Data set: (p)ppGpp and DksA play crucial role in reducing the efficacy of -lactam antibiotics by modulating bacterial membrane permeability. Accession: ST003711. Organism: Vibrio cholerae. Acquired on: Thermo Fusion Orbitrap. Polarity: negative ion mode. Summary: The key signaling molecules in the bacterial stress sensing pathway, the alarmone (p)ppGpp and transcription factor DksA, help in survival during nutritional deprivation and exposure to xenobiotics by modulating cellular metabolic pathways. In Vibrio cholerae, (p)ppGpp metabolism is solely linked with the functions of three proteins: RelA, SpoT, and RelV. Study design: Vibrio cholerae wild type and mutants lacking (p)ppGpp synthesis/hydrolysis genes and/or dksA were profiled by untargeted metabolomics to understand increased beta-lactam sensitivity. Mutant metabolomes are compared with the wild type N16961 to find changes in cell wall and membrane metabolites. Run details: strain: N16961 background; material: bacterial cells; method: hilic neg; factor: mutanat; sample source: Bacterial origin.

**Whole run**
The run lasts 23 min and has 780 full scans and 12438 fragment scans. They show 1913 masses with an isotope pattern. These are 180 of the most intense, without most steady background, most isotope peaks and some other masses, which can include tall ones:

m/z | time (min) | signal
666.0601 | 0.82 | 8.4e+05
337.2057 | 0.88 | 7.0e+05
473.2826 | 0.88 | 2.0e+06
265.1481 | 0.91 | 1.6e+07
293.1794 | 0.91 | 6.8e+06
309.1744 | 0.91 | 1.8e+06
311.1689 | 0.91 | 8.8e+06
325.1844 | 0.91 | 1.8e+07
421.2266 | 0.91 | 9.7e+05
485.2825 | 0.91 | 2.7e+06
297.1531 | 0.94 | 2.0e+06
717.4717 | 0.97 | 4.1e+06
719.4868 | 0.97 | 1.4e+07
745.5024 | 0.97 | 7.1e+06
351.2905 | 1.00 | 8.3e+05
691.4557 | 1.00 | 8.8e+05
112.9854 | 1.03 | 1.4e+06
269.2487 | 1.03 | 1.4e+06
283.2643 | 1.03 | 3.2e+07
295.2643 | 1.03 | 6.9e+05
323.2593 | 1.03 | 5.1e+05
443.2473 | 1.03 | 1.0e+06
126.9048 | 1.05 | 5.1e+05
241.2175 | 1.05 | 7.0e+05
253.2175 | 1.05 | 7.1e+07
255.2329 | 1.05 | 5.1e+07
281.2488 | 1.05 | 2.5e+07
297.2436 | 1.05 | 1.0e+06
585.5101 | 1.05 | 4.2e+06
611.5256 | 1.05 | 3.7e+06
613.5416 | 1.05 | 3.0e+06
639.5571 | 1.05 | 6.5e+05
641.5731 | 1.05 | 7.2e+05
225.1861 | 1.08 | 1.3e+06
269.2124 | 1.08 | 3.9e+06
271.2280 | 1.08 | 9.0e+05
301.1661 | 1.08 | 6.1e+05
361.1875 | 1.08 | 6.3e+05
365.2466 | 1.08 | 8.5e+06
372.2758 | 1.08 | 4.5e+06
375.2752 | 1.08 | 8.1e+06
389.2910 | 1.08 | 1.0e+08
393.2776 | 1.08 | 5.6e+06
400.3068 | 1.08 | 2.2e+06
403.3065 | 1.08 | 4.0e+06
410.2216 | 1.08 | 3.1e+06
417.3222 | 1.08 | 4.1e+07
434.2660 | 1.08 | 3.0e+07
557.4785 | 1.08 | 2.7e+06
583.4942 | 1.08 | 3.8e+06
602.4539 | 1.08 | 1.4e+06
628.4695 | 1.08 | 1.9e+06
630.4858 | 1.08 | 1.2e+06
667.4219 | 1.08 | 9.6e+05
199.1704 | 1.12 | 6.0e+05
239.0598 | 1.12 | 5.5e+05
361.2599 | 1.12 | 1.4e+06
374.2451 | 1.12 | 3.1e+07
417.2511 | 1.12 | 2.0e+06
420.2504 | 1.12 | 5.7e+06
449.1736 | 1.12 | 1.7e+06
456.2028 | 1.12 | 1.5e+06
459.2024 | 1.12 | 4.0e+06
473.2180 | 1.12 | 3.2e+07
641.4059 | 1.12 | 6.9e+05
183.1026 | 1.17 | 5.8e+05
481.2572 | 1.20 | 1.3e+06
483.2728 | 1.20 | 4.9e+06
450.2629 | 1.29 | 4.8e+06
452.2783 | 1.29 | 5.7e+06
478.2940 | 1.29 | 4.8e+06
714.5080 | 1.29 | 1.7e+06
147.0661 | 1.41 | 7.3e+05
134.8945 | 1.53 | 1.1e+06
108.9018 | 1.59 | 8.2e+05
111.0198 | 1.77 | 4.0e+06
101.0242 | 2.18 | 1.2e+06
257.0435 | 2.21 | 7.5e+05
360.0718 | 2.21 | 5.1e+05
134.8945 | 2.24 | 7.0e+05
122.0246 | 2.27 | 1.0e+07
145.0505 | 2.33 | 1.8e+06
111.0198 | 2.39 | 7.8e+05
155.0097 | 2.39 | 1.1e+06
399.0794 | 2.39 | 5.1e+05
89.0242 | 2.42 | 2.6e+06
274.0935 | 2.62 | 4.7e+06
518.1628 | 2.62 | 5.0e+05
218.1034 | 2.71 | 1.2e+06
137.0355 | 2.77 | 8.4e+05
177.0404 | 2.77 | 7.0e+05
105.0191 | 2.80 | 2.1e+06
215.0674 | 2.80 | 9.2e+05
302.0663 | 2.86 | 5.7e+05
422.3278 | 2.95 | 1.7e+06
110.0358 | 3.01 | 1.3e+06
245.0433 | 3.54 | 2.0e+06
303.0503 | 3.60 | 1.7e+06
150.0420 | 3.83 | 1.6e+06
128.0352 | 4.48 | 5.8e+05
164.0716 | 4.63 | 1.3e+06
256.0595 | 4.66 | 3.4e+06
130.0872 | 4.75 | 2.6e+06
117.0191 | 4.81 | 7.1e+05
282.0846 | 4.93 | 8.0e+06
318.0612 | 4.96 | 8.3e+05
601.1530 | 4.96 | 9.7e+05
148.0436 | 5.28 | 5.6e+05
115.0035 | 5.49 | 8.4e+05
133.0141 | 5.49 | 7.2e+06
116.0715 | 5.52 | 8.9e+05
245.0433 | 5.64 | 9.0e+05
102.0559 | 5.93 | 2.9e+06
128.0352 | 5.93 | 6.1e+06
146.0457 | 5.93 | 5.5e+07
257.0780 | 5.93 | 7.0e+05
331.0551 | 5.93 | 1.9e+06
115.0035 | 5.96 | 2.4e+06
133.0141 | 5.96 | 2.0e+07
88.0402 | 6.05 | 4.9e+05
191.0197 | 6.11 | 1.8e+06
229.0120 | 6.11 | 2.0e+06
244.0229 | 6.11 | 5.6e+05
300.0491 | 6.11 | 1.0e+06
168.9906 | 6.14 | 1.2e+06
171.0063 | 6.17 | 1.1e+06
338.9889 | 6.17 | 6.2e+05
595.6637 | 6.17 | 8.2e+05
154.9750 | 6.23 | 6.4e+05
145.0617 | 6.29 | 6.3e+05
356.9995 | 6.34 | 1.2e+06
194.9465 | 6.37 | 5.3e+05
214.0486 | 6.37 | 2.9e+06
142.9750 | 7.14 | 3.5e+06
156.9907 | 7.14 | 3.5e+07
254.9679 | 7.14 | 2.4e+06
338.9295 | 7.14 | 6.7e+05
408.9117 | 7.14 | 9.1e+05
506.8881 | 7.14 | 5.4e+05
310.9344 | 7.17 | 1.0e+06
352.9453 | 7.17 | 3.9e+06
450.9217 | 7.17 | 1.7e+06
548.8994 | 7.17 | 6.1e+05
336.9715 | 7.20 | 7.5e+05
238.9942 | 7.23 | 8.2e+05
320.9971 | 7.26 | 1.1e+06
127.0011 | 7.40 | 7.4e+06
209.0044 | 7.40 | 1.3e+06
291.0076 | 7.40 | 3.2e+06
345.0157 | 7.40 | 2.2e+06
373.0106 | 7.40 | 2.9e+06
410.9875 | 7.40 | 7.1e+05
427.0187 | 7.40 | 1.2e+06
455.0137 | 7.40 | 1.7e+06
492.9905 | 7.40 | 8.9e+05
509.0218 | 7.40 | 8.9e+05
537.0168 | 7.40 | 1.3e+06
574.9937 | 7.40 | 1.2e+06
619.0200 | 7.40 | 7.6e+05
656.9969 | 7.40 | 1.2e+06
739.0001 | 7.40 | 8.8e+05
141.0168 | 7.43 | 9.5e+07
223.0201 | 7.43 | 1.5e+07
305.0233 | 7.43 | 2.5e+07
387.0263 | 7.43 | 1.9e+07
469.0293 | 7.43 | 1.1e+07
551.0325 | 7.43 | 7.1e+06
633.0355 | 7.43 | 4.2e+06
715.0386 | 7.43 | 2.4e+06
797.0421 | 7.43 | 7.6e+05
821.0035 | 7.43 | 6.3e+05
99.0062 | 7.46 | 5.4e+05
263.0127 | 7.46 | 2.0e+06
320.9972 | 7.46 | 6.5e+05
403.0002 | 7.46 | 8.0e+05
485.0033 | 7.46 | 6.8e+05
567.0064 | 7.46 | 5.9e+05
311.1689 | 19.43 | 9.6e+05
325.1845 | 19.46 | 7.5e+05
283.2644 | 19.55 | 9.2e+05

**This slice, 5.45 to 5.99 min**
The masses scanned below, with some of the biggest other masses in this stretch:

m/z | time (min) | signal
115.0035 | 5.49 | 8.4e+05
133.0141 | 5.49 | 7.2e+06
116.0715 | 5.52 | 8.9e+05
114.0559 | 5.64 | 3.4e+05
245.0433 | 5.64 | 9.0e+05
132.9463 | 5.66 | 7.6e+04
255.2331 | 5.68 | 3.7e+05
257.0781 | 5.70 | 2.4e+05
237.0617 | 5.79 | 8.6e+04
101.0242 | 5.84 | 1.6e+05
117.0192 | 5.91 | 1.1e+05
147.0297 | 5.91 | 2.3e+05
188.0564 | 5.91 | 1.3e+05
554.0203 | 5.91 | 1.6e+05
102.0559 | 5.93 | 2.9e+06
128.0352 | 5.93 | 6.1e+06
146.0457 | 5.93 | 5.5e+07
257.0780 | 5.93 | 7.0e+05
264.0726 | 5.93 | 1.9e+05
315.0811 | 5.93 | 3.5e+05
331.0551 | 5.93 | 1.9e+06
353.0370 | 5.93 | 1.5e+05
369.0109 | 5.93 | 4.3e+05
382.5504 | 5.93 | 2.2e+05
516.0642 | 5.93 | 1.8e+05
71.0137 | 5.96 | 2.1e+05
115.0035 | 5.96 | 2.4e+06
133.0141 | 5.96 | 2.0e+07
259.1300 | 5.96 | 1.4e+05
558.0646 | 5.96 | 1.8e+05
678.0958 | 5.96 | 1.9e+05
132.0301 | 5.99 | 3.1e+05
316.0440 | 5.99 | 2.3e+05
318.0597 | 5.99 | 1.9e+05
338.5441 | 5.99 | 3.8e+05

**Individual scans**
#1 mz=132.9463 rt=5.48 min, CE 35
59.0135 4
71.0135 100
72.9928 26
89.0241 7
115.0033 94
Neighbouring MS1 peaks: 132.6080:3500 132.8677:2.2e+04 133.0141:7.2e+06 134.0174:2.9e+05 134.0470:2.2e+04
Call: No confident formula. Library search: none. The spectrum may be mixed.

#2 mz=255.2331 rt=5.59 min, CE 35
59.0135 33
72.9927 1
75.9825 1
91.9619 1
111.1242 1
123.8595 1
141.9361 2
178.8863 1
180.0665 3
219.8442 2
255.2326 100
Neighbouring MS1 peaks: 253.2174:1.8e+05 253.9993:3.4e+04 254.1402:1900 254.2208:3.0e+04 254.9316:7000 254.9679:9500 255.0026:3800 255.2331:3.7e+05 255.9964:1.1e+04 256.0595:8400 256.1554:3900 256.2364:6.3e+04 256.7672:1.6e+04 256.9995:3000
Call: Composition C16H31O2-; not identified further. Estimated probability 0.94.
Candidates for C16H32O2 [M-H]-, with the chance of each: tetradecan-2-yl acetate, CCCCCCCCCCCCC(C)OC(C)=O (8%); Tetradecyl acetate, CCCCCCCCCCCCCCOC(C)=O (6%); tetradecan-7-yl acetate, CCCCCCCC(CCCCCC)OC(C)=O (4%); not listed (82%)
Peak assignments: m/z 59.0135 C2H3O2-; m/z 255.2326 C16H31O2- (precursor)

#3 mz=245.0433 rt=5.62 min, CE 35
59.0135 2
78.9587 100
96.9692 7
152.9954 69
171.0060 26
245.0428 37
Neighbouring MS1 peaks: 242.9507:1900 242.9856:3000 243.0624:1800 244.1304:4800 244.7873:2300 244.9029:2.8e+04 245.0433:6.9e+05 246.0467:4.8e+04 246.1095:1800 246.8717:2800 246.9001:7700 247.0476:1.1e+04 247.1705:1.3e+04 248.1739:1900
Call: Composition C6H14O8P-; not identified further. Estimated probability 1.00.
Peak assignments: m/z 78.9587 O3P-; m/z 96.9692 H2O4P-; m/z 152.9954 C3H6O5P-; m/z 171.0060 C3H8O6P-; m/z 245.0428 C6H14O8P- (precursor)

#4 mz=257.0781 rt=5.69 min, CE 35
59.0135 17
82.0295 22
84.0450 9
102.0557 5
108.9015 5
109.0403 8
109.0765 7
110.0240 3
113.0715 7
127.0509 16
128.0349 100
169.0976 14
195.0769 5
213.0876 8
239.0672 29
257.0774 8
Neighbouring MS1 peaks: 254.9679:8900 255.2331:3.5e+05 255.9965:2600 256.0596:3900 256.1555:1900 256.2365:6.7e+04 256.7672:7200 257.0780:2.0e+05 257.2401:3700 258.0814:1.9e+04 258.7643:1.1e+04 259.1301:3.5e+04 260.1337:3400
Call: Composition C10H13N2O6-; not identified further. Estimated probability 1.00. Likely class: Carboxylic acids and derivatives.
Peak assignments: m/z 59.0135 C2H3O2-; m/z 82.0295 C4H4NO-; m/z 84.0450 C4H6NO-; m/z 102.0557 C4H8NO2-; m/z 109.0403 C5H5N2O-; m/z 109.0765 C6H9N2-; m/z 113.0715 C5H9N2O-; m/z 127.0509 C5H7N2O2-; m/z 128.0349 C5H6NO3-; m/z 169.0976 C8H13N2O2-; m/z 195.0769 C9H11N2O3-; m/z 213.0876 C9H13N2O4-; m/z 239.0672 C10H11N2O5-; m/z 257.0774 C10H13N2O6- (precursor)

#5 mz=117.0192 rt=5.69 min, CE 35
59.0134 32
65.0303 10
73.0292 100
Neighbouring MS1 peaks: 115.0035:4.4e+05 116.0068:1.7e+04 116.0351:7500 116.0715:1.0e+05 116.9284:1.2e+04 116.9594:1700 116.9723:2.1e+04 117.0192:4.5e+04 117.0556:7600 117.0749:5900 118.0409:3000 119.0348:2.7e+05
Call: Composition C4H5O4-; not identified further. Estimated probability 0.99.
Peak assignments: m/z 59.0134 C2H3O2-; m/z 73.0292 C3H5O2-

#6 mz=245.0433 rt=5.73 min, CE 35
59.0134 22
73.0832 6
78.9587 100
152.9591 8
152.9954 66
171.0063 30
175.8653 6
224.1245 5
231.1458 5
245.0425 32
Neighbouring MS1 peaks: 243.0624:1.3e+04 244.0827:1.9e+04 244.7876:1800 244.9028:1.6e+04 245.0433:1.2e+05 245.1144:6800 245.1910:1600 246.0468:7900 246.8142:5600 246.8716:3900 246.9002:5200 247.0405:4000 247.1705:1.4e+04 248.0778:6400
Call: Composition C6H14O8P-; not identified further. Estimated probability 1.00.
Peak assignments: m/z 59.0134 C2H3O2-; m/z 78.9587 O3P-; m/z 152.9954 C3H6O5P-; m/z 171.0063 C3H8O6P-; m/z 245.0425 C6H14O8P- (precursor)

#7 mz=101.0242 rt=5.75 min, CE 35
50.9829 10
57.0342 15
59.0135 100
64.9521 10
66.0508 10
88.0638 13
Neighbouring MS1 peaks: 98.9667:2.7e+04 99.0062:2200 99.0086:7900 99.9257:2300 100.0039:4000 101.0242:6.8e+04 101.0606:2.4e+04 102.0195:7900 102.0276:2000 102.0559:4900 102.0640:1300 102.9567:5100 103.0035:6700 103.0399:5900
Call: Composition C4H5O3-; not identified further. Estimated probability 0.98.
Peak assignments: m/z 57.0342 C3H5O-; m/z 59.0135 C2H3O2-

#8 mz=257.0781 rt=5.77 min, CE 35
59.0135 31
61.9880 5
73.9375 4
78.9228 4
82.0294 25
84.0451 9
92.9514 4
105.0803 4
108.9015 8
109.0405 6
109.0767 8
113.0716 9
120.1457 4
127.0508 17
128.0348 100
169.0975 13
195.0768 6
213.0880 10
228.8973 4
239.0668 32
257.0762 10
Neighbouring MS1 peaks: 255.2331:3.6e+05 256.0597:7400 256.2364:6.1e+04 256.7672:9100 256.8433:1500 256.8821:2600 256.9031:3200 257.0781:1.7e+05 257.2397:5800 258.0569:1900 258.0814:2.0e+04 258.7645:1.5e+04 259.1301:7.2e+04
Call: Composition C10H13N2O6-; not identified further. Estimated probability 1.00. Likely class: Carboxylic acids and derivatives.
Peak assignments: m/z 59.0135 C2H3O2-; m/z 82.0294 C4H4NO-; m/z 84.0451 C4H6NO-; m/z 109.0405 C5H5N2O-; m/z 109.0767 C6H9N2-; m/z 113.0716 C5H9N2O-; m/z 127.0508 C5H7N2O2-; m/z 128.0348 C5H6NO3-; m/z 169.0975 C8H13N2O2-; m/z 195.0768 C9H11N2O3-; m/z 213.0880 C9H13N2O4-; m/z 239.0668 C10H11N2O5-; m/z 257.0762 C10H13N2O6- (precursor)

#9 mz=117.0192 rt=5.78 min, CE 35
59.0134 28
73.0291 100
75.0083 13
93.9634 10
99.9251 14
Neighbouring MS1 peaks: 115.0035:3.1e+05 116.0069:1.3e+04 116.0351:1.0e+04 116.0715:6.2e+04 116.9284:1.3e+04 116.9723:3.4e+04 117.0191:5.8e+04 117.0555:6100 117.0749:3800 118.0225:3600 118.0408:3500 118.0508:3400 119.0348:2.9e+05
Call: Composition C4H5O4-; not identified further. Estimated probability 1.00.
Peak assignments: m/z 59.0134 C2H3O2-; m/z 73.0291 C3H5O2-; m/z 75.0083 C2H3O3-

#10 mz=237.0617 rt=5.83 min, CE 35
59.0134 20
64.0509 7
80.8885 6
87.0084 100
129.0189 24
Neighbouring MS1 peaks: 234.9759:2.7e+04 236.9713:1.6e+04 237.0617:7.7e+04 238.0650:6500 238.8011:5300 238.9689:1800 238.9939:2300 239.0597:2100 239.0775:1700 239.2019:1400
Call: Composition C8H13O8-; not identified further. Estimated probability 0.99.
Candidates for C8H14O8 [M-H]-, with the chance of each: 3-Deoxy-manno-oct-2-ulosonic acid, O=C(O)C1(O)CC(O)C(O)C(C(O)CO)O1 (31%); O=C(O)C(=O)CC(O)C(O)C(O)C(O)CO (25%); not listed (44%)
Peak assignments: m/z 59.0134 C2H3O2-; m/z 87.0084 C3H3O3-; m/z 129.0189 C5H5O4-

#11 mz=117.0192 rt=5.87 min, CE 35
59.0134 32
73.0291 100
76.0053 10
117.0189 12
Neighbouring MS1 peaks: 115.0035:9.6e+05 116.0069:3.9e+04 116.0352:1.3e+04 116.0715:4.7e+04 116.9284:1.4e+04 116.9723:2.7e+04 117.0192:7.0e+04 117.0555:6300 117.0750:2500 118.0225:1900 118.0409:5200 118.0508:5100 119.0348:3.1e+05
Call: Composition C4H5O4-; not identified further. Estimated probability 0.95.
Peak assignments: m/z 59.0134 C2H3O2-; m/z 73.0291 C3H5O2-; m/z 117.0189 C4H5O4- (precursor)

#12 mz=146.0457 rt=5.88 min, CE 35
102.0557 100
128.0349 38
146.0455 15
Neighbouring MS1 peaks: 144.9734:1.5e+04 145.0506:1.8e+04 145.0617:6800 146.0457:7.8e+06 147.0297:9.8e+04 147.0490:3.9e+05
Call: Composition C5H8NO4-; not identified further. Estimated probability 1.00.
Peak assignments: m/z 102.0557 C4H8NO2-; m/z 128.0349 C5H6NO3-; m/z 146.0455 C5H8NO4- (precursor)

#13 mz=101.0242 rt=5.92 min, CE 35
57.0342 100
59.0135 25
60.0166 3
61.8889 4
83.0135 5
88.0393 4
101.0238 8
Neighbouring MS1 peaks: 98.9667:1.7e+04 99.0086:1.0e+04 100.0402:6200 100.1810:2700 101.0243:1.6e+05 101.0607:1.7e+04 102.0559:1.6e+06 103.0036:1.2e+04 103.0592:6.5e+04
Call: Composition C4H5O3-; not identified further. Estimated probability 1.00.
Peak assignments: m/z 57.0342 C3H5O-; m/z 59.0135 C2H3O2-; m/z 83.0135 C4H3O2-; m/z 101.0238 C4H5O3- (precursor)

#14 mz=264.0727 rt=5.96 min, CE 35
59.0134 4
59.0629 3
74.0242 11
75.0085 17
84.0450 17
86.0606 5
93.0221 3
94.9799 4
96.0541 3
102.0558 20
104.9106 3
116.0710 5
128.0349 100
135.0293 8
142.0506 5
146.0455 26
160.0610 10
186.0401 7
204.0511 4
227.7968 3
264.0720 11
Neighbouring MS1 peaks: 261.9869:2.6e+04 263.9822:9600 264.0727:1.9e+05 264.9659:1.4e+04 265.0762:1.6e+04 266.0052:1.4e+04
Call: Composition C9H14NO8-; not identified further. Estimated probability 1.00. Likely class: Carboxylic acids and derivatives.
Peak assignments: m/z 74.0242 C2H4NO2-; m/z 75.0085 C2H3O3-; m/z 84.0450 C4H6NO-; m/z 86.0606 C4H8NO-; m/z 102.0558 C4H8NO2-; m/z 116.0710 C5H10NO2-; m/z 128.0349 C5H6NO3-; m/z 135.0293 C4H7O5-; m/z 142.0506 C6H8NO3-; m/z 146.0455 C5H8NO4-; m/z 160.0610 C6H10NO4-; m/z 186.0401 C7H8NO5-; m/z 264.0720 C9H14NO8- (precursor)

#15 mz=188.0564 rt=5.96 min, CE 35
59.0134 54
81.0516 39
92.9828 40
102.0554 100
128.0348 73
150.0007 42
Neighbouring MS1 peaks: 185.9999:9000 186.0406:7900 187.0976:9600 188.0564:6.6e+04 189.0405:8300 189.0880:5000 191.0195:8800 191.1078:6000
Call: Composition C7H10NO5-; not identified further. Estimated probability 1.00. Likely class: Carboxylic acids and derivatives.
Peak assignments: m/z 59.0134 C2H3O2-; m/z 102.0554 C4H8NO2-; m/z 128.0348 C5H6NO3-

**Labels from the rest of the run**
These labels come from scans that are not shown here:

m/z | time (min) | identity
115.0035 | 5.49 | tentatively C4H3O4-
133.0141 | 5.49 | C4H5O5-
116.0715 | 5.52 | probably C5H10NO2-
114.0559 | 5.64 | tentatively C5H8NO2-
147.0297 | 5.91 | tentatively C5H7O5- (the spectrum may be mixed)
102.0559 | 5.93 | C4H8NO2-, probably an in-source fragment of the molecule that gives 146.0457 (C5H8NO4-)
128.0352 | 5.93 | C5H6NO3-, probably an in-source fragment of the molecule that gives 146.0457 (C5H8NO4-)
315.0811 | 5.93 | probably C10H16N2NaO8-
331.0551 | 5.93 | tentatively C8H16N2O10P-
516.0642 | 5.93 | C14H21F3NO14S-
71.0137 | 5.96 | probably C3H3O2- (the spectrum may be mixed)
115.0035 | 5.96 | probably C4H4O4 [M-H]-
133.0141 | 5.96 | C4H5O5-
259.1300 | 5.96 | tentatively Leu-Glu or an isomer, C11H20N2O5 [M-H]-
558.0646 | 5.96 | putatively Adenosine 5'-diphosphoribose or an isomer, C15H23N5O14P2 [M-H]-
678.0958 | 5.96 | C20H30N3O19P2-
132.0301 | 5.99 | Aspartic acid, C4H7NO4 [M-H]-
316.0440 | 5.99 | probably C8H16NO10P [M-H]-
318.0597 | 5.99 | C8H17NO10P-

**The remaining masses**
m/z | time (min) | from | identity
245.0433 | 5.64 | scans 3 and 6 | C6H14O8P-
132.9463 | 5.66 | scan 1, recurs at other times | unlabelled (perhaps background, or a peak's tail)
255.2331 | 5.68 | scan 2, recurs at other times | C16H31O2- (perhaps background, or a peak's tail)
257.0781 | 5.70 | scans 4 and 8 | C10H13N2O6-
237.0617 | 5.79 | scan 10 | C8H13O8-
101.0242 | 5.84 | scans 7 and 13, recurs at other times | C4H5O3- (perhaps background, or a peak's tail)
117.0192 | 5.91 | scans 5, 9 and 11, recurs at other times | C4H5O4- (perhaps background, or a peak's tail)
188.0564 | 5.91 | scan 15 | C7H10NO5-, which with 257.0780 fits [M+CH3COO]- of C5H7NO3
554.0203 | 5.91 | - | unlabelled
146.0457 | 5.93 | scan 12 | C5H8NO4-
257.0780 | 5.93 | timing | probably [2M-H]- of the molecule that gives 188.0564 (C5H7NO3)
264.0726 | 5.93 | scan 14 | C9H14NO8-
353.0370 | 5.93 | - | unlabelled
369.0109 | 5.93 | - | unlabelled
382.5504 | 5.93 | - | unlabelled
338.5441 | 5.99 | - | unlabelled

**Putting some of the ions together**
- At 5.91 min, 2 masses probably come from one molecule, C5H7NO3: 188.0564 [M+CH3COO]- and 257.0780 [2M-H]-.